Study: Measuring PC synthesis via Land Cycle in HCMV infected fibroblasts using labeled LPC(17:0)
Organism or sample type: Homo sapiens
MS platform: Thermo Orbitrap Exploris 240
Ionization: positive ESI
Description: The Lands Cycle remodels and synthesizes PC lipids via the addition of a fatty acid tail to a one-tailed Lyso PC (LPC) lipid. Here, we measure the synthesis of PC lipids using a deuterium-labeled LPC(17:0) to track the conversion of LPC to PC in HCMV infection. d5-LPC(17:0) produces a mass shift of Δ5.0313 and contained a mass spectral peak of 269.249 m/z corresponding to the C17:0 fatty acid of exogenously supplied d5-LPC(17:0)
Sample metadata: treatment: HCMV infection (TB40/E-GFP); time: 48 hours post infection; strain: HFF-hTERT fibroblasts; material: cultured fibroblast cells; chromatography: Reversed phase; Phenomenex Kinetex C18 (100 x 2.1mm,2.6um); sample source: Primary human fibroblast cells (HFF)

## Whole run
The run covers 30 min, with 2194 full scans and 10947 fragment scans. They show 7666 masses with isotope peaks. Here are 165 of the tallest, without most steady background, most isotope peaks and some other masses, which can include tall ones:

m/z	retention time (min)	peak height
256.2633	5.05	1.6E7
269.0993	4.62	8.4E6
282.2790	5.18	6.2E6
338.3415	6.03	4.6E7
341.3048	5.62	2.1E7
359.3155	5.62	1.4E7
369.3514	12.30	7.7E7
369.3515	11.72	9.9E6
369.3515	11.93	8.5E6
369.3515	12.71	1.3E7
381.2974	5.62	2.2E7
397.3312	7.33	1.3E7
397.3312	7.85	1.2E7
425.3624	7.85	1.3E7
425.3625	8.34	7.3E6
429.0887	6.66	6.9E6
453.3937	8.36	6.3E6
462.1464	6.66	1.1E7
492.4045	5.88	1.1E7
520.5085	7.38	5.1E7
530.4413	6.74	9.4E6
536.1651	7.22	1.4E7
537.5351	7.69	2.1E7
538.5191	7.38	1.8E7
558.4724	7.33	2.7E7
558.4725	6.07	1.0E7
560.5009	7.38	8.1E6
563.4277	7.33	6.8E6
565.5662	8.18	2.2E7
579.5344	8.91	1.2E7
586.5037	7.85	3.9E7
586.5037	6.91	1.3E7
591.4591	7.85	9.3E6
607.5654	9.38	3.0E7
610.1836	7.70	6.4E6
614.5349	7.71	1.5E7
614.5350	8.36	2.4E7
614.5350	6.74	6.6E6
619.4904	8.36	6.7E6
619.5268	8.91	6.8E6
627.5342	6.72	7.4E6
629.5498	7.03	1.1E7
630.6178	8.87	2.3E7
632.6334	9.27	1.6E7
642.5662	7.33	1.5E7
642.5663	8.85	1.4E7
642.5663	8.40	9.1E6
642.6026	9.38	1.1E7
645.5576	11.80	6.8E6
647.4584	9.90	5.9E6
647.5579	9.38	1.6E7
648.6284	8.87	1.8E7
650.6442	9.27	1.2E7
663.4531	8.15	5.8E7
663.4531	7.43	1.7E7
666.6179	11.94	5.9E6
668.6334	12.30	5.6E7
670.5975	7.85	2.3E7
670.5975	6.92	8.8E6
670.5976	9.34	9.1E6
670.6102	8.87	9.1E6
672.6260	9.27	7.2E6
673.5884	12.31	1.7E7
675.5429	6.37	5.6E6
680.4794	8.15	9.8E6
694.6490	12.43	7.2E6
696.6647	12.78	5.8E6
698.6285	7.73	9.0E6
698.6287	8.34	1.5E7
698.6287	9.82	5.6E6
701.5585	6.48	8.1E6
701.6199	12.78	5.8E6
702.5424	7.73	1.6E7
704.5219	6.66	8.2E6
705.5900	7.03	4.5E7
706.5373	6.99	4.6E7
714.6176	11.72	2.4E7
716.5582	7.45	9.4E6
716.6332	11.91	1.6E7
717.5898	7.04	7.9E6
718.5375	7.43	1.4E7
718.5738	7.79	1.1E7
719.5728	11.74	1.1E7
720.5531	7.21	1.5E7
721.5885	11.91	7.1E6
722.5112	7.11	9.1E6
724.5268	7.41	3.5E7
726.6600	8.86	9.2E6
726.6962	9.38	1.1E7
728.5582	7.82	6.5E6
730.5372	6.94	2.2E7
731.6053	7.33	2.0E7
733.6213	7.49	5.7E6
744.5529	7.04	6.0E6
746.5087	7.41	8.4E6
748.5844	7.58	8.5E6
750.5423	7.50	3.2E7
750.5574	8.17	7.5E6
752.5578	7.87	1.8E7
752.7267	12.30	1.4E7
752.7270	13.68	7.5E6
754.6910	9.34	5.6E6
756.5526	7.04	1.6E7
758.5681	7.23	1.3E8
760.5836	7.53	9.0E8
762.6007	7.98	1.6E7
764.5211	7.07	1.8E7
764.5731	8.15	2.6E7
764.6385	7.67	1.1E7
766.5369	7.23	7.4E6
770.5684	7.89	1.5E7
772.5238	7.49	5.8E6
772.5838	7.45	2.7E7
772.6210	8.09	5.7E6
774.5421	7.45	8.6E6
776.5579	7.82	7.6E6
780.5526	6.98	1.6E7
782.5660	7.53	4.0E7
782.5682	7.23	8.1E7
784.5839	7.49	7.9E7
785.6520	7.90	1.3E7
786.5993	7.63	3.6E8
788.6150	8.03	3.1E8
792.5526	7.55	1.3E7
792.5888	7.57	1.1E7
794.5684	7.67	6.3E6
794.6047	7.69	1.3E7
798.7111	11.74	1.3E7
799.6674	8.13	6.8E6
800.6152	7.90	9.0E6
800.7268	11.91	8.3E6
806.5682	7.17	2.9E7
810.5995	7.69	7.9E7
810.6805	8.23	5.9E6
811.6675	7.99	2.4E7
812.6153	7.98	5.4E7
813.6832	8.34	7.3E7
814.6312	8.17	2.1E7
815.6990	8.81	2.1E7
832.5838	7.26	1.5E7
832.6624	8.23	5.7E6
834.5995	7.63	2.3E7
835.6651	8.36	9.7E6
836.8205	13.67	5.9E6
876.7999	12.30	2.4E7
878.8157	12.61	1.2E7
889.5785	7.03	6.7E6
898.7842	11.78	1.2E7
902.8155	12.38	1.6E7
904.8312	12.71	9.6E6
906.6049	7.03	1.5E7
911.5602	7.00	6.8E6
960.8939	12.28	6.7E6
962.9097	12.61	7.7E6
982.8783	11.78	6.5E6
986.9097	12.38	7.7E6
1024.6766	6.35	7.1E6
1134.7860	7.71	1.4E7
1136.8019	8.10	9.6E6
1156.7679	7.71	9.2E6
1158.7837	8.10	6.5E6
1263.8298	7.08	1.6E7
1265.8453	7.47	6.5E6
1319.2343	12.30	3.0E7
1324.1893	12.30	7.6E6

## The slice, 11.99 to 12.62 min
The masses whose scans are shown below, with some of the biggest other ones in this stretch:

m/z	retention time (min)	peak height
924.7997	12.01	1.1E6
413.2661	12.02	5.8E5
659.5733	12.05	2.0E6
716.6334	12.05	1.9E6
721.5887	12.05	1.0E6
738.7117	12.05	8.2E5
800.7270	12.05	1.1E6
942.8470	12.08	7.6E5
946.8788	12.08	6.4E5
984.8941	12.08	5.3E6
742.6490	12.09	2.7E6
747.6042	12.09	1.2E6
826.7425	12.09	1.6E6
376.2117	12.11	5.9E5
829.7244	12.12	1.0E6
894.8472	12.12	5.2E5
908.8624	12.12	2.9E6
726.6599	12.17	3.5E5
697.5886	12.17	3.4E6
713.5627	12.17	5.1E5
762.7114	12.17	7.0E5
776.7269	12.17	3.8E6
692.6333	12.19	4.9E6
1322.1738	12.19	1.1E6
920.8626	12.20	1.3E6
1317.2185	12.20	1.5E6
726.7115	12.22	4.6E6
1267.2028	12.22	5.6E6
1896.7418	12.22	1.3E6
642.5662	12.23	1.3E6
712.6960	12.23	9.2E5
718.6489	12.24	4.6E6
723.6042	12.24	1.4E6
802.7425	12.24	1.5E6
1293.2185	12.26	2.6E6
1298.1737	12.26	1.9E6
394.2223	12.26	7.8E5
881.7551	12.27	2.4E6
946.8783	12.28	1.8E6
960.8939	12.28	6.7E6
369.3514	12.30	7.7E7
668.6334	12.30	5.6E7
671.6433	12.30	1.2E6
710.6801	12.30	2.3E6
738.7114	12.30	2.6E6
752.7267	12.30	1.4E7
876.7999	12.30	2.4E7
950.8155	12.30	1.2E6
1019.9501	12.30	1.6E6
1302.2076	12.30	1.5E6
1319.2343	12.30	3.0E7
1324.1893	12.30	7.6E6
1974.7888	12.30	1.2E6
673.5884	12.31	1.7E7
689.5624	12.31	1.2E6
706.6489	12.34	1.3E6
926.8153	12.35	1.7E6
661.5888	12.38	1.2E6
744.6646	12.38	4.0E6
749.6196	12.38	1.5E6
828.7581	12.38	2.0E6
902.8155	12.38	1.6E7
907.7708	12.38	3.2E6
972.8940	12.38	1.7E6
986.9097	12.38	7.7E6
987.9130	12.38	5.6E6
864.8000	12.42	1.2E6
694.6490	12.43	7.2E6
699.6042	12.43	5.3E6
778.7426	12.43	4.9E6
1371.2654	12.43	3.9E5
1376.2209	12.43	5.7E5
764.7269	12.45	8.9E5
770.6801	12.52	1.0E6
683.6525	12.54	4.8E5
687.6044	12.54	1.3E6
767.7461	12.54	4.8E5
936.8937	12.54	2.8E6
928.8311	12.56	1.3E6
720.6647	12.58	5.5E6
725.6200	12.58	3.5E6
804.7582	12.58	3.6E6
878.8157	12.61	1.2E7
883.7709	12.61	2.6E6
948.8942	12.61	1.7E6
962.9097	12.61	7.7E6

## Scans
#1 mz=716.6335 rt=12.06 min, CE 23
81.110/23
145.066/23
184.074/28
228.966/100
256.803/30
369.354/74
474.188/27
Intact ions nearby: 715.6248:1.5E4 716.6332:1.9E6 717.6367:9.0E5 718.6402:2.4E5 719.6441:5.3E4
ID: Fragments are those of a cholesteryl ester. Mass fits CE 22:5, C49H78O2, as [M+NH4]+.

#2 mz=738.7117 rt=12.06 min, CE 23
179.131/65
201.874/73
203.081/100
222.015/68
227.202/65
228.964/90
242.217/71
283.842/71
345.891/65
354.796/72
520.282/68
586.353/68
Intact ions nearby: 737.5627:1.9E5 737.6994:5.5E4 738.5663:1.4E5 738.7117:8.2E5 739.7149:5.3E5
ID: Tentative composition C50H92NO2+. A better scan would help confirm this. Much of the strong signal is not assigned to this ion.

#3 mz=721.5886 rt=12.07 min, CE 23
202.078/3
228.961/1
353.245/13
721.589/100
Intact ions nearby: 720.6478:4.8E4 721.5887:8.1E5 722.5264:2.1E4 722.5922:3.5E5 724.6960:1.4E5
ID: Elutes with scan 1, and the two masses fit one molecule, C49H78O2, as [M+NH4]+ there and [M+Na]+ here. Probably CE 22:5, C49H78O2, as [M+Na]+. Another ion of the same compound would help confirm this. Confidence 0.76.
Fragment ions: 202.078 = C16H10+• | 353.245 = C22H34NaO2+ | 721.589 = C49H78NaO2+ precursor

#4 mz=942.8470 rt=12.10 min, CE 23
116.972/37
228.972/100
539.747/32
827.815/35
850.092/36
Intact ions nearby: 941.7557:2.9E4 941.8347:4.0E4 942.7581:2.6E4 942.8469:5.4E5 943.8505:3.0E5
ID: Tentative composition C58H113NNaO6+. Another ion of the same compound would help confirm this.

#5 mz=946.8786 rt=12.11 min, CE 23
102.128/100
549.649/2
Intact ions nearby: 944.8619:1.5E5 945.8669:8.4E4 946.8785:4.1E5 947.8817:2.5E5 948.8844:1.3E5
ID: Tentative composition C60H116NO6+. Confidence 0.74.

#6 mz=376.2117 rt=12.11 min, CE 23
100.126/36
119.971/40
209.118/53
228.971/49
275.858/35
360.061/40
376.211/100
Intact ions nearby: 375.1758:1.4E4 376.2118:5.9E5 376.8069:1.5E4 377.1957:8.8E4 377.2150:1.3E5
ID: Tentative composition C21H30NO5+. A better scan would help confirm this.

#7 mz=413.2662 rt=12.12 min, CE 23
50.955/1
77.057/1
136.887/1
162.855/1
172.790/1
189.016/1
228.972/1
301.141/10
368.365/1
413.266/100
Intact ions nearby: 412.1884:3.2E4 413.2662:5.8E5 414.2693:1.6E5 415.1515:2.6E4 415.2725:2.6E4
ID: Tentatively Dioctyl Phthalate, CCCCCCCCOC(=O)c1ccccc1C(=O)OCCCCCCCC or a related isomer (C24H38O4, [M+Na]+). Confidence 0.61.
Fragment ions: 189.016 = C8H6NaO4+ | 301.141 = C16H22NaO4+ | 413.266 = C24H38NaO4+ precursor

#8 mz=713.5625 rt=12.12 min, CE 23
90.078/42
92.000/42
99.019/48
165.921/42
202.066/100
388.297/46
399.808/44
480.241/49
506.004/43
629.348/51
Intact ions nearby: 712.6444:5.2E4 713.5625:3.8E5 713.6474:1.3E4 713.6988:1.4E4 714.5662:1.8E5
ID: Tentative composition C47H78KO2+. Another ion of the same compound would help confirm this. Much of the strong signal is not assigned to this ion.

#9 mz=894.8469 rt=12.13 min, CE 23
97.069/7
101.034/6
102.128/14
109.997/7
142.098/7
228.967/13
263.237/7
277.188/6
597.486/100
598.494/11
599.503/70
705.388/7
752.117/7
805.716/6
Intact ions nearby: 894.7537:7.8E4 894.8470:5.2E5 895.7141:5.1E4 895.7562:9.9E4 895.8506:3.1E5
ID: Tentative composition C56H112NO6+. Much of the strong signal is not assigned to this ion.

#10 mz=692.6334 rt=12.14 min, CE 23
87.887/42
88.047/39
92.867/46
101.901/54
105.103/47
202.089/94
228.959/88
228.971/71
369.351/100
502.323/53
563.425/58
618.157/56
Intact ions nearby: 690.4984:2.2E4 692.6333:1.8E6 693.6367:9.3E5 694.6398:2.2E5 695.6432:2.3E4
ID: Appears at about the same time as scan 8, and together they fit one molecule, C47H78O2, as [M+K]+ there and [M+NH4]+ here. Level 3: CE 20:3 | C47H78O2 | [M+NH4]+.
Fragment ions: 369.351 = C27H45+

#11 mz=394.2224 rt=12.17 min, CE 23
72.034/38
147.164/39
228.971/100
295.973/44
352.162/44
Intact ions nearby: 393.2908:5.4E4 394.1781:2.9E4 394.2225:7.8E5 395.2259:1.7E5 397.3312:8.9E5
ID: Tentative composition C21H32NO6+. A better scan would help confirm this.

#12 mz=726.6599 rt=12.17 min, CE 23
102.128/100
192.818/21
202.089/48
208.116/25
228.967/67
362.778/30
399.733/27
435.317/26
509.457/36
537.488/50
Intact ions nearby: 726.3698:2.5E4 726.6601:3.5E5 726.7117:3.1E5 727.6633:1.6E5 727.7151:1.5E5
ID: Composition C44H88NO6+; not identified further. The spectrum may be mixed.

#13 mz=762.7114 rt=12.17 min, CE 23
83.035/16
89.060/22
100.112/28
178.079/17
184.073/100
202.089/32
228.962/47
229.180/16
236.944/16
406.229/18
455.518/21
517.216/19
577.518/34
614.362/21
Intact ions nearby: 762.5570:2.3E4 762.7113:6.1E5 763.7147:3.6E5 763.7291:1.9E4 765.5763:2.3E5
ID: Unknown.

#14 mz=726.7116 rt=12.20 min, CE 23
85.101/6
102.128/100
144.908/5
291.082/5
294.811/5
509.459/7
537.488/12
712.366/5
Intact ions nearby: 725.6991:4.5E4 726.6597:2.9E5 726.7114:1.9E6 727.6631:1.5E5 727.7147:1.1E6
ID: Tentative composition C49H92NO2+. A better scan would help confirm this. Confidence 0.72.
Fragment ions: 85.101 = C6H13+

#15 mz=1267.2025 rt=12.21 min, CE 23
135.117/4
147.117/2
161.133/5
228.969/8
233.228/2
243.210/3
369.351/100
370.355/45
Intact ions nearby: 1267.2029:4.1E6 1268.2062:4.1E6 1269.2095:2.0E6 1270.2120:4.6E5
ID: Tentative composition C86H156NO4+. Another ion of the same compound would help confirm this. Confidence 0.83.
Fragment ions: 161.133 = C12H17+ | 369.351 = C27H45+

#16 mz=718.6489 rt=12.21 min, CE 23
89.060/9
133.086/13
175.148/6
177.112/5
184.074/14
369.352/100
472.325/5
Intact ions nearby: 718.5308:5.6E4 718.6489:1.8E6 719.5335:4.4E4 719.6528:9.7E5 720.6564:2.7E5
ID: Level 3: CE 22:4 | C49H80O2 | [M+NH4]+. Double-bond position and branching are not determined.
Fragment ions: 175.148 = C13H19+ | 369.352 = C27H45+

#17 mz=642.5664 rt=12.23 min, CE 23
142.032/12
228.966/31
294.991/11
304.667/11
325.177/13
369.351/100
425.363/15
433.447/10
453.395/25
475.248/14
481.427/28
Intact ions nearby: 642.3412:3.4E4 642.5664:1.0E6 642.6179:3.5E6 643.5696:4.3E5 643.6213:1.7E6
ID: Composition C38H76NO6+; not identified further. A better scan would help confirm this. Much of the strong signal is not assigned to this ion. The spectrum may be mixed.

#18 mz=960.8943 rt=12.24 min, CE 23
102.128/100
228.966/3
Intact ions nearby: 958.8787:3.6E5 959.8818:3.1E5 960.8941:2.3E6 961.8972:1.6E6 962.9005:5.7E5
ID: Tentative composition C61H118NO6+. A better scan would help confirm this. Confidence 0.89.

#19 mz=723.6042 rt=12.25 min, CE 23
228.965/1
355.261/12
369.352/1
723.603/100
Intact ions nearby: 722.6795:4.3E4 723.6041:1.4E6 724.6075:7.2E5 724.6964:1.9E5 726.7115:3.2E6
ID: Elutes with scan 16, and together they fit one molecule, C49H80O2, as [M+NH4]+ there and [M+Na]+ here. Tentatively the lipid CE 22:4 (C49H80O2, [M+Na]+). Another ion of the same compound would help confirm this. Confidence 0.53.
Fragment ions: 355.261 = C22H36NaO2+ | 369.352 = C27H45+ | 723.603 = C49H80NaO2+ precursor

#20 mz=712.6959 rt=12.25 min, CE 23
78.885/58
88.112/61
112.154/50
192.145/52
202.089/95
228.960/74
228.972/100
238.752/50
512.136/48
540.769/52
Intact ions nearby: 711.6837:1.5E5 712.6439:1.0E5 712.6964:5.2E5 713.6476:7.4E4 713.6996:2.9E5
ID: Tentative composition C48H90NO2+. A better scan would help confirm this. Much of the strong signal is not assigned to this ion.

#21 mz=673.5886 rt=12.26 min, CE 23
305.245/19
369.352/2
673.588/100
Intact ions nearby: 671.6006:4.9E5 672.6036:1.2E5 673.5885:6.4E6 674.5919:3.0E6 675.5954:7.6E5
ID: Tentatively the lipid CE 18:1 (C45H78O2, [M+Na]+). Confidence 0.54.
Fragment ions: 305.245 = C18H34NaO2+ | 369.352 = C27H45+ | 673.588 = C45H78NaO2+ precursor

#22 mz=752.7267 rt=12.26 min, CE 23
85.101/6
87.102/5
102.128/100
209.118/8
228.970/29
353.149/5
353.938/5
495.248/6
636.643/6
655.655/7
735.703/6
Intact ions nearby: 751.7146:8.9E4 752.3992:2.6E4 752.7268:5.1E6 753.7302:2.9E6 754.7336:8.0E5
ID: Tentative composition C51H94NO2+. A better scan would help confirm this. Confidence 0.78.
Fragment ions: 85.101 = C6H13+ | 636.643 = C45H82N+ | 735.703 = C51H91O2+ (NH3 lost)

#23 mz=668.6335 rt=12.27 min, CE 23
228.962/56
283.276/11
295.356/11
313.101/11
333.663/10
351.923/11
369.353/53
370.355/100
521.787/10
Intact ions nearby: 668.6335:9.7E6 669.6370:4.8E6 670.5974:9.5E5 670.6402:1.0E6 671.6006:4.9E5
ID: Elutes with scan 21, and together they fit one molecule, C45H78O2, as [M+Na]+ there and [M+NH4]+ here. Fragments are those of a cholesteryl ester. Mass fits CE 18:1, C45H78O2, as [M+NH4]+. Double-bond position and branching are not determined.

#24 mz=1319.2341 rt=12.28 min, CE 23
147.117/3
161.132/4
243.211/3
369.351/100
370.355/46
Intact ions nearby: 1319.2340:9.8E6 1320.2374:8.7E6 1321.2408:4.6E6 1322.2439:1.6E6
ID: Appears at about the same time as scan 23, and the two masses fit one molecule, C45H78O2, as [M+NH4]+ there and [2M+NH4]+ here. Lipid CE 18:1 (C45H78O2, [2M+NH4]+); chains and positions are not fixed. Another ion of the same compound would help confirm this. Confidence 0.93.
Fragment ions: 369.351 = C27H45+

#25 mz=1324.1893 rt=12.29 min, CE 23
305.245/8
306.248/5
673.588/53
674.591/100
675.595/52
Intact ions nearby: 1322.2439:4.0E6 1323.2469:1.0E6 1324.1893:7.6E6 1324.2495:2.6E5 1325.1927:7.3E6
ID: Comes out with scan 23, and the two masses fit one molecule, C45H78O2, as [M+NH4]+ there and [2M+Na]+ here. The ion is then C90H156NaO4+.

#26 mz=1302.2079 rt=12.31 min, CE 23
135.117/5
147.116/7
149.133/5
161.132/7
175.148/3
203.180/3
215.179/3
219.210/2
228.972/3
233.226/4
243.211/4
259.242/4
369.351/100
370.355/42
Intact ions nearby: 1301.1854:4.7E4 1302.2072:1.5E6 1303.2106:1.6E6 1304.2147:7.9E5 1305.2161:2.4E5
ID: Comes out with scan 23, and the two masses fit one molecule, C45H78O2, as [M+NH4]+ there and [2M+H]+ here. So this ion is probably C90H157O4+.
Fragment ions: 135.117 = C10H15+ | 147.116 = C11H15+ | 149.133 = C11H17+ | 161.132 = C12H17+ | 243.211 = C18H27+ | 369.351 = C27H45+

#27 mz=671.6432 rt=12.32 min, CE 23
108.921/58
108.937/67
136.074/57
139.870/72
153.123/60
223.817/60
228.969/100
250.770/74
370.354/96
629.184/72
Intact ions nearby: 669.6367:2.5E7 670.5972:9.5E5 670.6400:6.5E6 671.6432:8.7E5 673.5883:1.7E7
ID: Likely inorganic or metal-containing ion. Confidence 0.65.

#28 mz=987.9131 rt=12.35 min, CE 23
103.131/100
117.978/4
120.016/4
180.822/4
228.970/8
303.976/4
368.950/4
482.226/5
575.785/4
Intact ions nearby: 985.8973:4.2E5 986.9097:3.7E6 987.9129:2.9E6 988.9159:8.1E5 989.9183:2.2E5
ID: Tentative composition C63H120NO6+. The selected precursor is its M+1 isotope peak.

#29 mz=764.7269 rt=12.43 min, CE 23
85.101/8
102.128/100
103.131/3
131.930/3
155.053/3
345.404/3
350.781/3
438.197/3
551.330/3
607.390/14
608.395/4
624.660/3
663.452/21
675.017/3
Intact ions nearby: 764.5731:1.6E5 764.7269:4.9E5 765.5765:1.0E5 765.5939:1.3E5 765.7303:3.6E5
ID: No confident match or formula.

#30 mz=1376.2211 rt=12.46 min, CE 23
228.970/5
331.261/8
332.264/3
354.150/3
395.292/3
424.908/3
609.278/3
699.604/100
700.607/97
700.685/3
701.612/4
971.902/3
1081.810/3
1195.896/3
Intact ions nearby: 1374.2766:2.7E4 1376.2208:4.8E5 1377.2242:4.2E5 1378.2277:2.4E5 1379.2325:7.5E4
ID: Tentative composition C94H160NaO4+. Another ion of the same compound would help confirm this. Much of the strong signal is not assigned to this ion.

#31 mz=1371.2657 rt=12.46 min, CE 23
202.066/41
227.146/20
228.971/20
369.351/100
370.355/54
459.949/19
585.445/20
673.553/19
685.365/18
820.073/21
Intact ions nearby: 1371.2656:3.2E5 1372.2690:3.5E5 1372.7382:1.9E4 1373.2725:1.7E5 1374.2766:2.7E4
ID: Tentative composition C94H164NO4+. Another ion of the same compound would help confirm this. Much of the strong signal is not assigned to this ion.

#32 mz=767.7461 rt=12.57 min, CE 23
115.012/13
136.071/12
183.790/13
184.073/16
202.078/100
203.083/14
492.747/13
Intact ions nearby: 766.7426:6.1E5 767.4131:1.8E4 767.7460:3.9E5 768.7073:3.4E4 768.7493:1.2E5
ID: Tentative composition C52H96NO2+. The selected precursor is its M+1 isotope peak.

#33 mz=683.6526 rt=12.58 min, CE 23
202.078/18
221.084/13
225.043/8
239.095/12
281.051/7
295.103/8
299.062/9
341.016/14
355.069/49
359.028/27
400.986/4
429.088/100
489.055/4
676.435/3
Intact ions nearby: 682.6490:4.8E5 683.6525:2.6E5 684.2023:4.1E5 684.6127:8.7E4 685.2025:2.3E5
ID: Likely siloxane background ion. Confidence 0.95. The spectrum may be mixed.

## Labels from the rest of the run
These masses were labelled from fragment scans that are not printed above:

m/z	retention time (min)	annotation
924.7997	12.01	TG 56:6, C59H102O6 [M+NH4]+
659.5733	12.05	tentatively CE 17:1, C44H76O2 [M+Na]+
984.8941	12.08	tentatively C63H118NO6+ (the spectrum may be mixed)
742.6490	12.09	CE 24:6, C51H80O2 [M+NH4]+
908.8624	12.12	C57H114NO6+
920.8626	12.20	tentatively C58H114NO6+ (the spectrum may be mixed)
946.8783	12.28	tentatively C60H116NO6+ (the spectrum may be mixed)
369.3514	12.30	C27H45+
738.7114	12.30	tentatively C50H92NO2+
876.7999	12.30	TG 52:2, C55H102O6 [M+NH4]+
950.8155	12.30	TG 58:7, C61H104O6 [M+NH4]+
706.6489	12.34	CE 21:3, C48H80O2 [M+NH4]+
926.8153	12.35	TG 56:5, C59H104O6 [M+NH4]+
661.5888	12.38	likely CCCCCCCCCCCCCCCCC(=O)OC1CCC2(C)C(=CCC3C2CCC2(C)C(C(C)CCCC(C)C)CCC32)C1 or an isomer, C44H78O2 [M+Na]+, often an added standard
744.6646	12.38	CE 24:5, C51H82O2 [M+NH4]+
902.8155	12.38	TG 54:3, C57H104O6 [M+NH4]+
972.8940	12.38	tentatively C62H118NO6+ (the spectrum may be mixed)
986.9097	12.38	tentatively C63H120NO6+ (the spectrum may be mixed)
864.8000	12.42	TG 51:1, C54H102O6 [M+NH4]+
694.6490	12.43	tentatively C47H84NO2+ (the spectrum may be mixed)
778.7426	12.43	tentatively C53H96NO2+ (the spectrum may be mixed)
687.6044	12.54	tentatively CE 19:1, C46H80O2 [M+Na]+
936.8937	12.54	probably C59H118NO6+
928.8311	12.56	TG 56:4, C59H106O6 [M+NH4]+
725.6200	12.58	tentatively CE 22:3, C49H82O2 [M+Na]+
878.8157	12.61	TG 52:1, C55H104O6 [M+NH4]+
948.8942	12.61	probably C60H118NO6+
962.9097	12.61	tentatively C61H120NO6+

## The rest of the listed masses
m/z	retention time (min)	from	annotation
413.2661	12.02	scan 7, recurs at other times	tentatively Dioctyl Phthalate or an isomer, C24H38O4 [M+Na]+, usually a lab contaminant (perhaps background, or a peak's tail)
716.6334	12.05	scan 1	CE 22:5, C49H78O2 [M+NH4]+
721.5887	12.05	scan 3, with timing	probably [M+Na]+ of the molecule that gives 716.6334 (CE 22:5)
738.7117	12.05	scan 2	tentatively C50H92NO2+ (the spectrum may be mixed)
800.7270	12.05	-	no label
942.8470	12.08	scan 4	tentatively C58H113NNaO6+
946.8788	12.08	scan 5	tentatively C60H116NO6+
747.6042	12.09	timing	probably [M+Na]+ of the molecule that gives 742.6490 (CE 24:6)
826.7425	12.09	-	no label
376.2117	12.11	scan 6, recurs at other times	tentatively C21H30NO5+ (perhaps background, or a peak's tail)
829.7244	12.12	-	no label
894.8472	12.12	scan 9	tentatively C56H112NO6+ (the spectrum may be mixed)
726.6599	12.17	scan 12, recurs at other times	probably C44H88NO6+ (the spectrum may be mixed) (perhaps background, or a peak's tail)
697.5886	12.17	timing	probably [M+Na]+ of the molecule that gives 692.6333 (CE 20:3)
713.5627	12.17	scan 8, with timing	probably [M+K]+ of the molecule that gives 692.6333 (CE 20:3)
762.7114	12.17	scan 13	no label
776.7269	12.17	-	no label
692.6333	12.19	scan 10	CE 20:3, C47H78O2 [M+NH4]+
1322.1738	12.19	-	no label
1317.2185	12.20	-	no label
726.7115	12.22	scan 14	tentatively C49H92NO2+
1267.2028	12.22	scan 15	tentatively C86H156NO4+
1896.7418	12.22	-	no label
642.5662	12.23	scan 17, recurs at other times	probably C38H76NO6+ (the spectrum may be mixed) (perhaps background, or a peak's tail)
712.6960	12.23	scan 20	tentatively C48H90NO2+ (the spectrum may be mixed)
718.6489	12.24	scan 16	CE 22:4, C49H80O2 [M+NH4]+
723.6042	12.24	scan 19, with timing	probably [M+Na]+ of the molecule that gives 718.6489 (CE 22:4)
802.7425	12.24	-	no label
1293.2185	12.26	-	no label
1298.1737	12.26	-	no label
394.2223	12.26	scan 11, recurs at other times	tentatively C21H32NO6+ (perhaps background, or a peak's tail)
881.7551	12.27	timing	probably [M+Na]+ of the molecule that gives 876.7999 (TG 52:2)
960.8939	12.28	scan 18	tentatively C61H118NO6+
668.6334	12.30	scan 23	CE 18:1, C45H78O2 [M+NH4]+
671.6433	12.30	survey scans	probably an isotope peak of 668.6334
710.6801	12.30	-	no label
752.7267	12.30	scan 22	tentatively C51H94NO2+
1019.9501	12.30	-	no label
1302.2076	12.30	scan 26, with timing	probably [2M+H]+ of the molecule that gives 668.6334 (CE 18:1)
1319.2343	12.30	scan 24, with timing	probably [2M+NH4]+ of the molecule that gives 668.6334 (CE 18:1)
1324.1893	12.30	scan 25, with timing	probably [2M+Na]+ of the molecule that gives 668.6334 (CE 18:1)
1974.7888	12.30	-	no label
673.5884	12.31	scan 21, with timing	probably [M+Na]+ of the molecule that gives 668.6334 (CE 18:1)
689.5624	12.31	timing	probably [M+K]+ of the molecule that gives 668.6334 (CE 18:1)
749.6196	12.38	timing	probably [M+Na]+ of the molecule that gives 744.6646 (CE 24:5)
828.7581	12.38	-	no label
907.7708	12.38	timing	probably [M+Na]+ of the molecule that gives 902.8155 (TG 54:3)
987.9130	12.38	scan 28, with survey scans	probably an isotope peak of 986.9097
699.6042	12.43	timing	probably [M+Na]+ of the molecule that gives 694.6490 (tentatively C47H80O2)
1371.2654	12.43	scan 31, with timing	probably [2M+NH4]+ of the molecule that gives 694.6490 (tentatively C47H80O2)
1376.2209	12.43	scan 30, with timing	probably [2M+Na]+ of the molecule that gives 694.6490 (tentatively C47H80O2)
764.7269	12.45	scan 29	no label
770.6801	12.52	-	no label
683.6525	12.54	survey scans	probably an isotope peak of 682.6490
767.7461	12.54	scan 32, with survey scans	probably an isotope peak of 766.7429
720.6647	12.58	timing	probably [M+NH4]+ of the molecule that gives 725.6200 (tentatively CE 22:3)
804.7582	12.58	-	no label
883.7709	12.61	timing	probably [M+Na]+ of the molecule that gives 878.8157 (TG 52:1)

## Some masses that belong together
- At 12.05 min, 2 masses probably come from one molecule, CE 22:5 (C49H78O2): 716.6334 [M+NH4]+ and 721.5887 [M+Na]+.
- At 12.09 min, 2 masses probably come from one molecule, CE 24:6 (C51H80O2): 742.6490 [M+NH4]+ and 747.6042 [M+Na]+.
- At 12.19 min, 3 masses probably come from one molecule, CE 20:3 (C47H78O2): 692.6333 [M+NH4]+, 697.5886 [M+Na]+ and 713.5627 [M+K]+.
- At 12.24 min, 2 masses probably come from one molecule, CE 22:4 (C49H80O2): 718.6489 [M+NH4]+ and 723.6042 [M+Na]+.
- At 12.30 min, 6 masses probably come from one molecule, CE 18:1 (C45H78O2): 668.6334 [M+NH4]+, 673.5884 [M+Na]+, 689.5624 [M+K]+, 1302.2076 [2M+H]+, 1324.1893 [2M+Na]+ and 1319.2343 [2M+NH4]+.
- At 12.30 min, 2 masses probably come from one molecule, TG 52:2 (C55H102O6): 876.7999 [M+NH4]+ and 881.7551 [M+Na]+.
- At 12.38 min, 2 masses probably come from one molecule, TG 54:3 (C57H104O6): 902.8155 [M+NH4]+ and 907.7708 [M+Na]+.
- At 12.38 min, 2 masses probably come from one molecule, CE 24:5 (C51H82O2): 744.6646 [M+NH4]+ and 749.6196 [M+Na]+.
- At 12.43 min, 4 masses probably come from one molecule, C47H80O2: 694.6490 [M+NH4]+, 699.6042 [M+Na]+, 1376.2209 [2M+Na]+ and 1371.2654 [2M+NH4]+.
- At 12.58 min, 2 masses probably come from one molecule, tentatively CE 22:3 (C49H82O2): 725.6200 [M+Na]+ and 720.6647 [M+NH4]+.
- At 12.61 min, 2 masses probably come from one molecule, TG 52:1 (C55H104O6): 878.8157 [M+NH4]+ and 883.7709 [M+Na]+.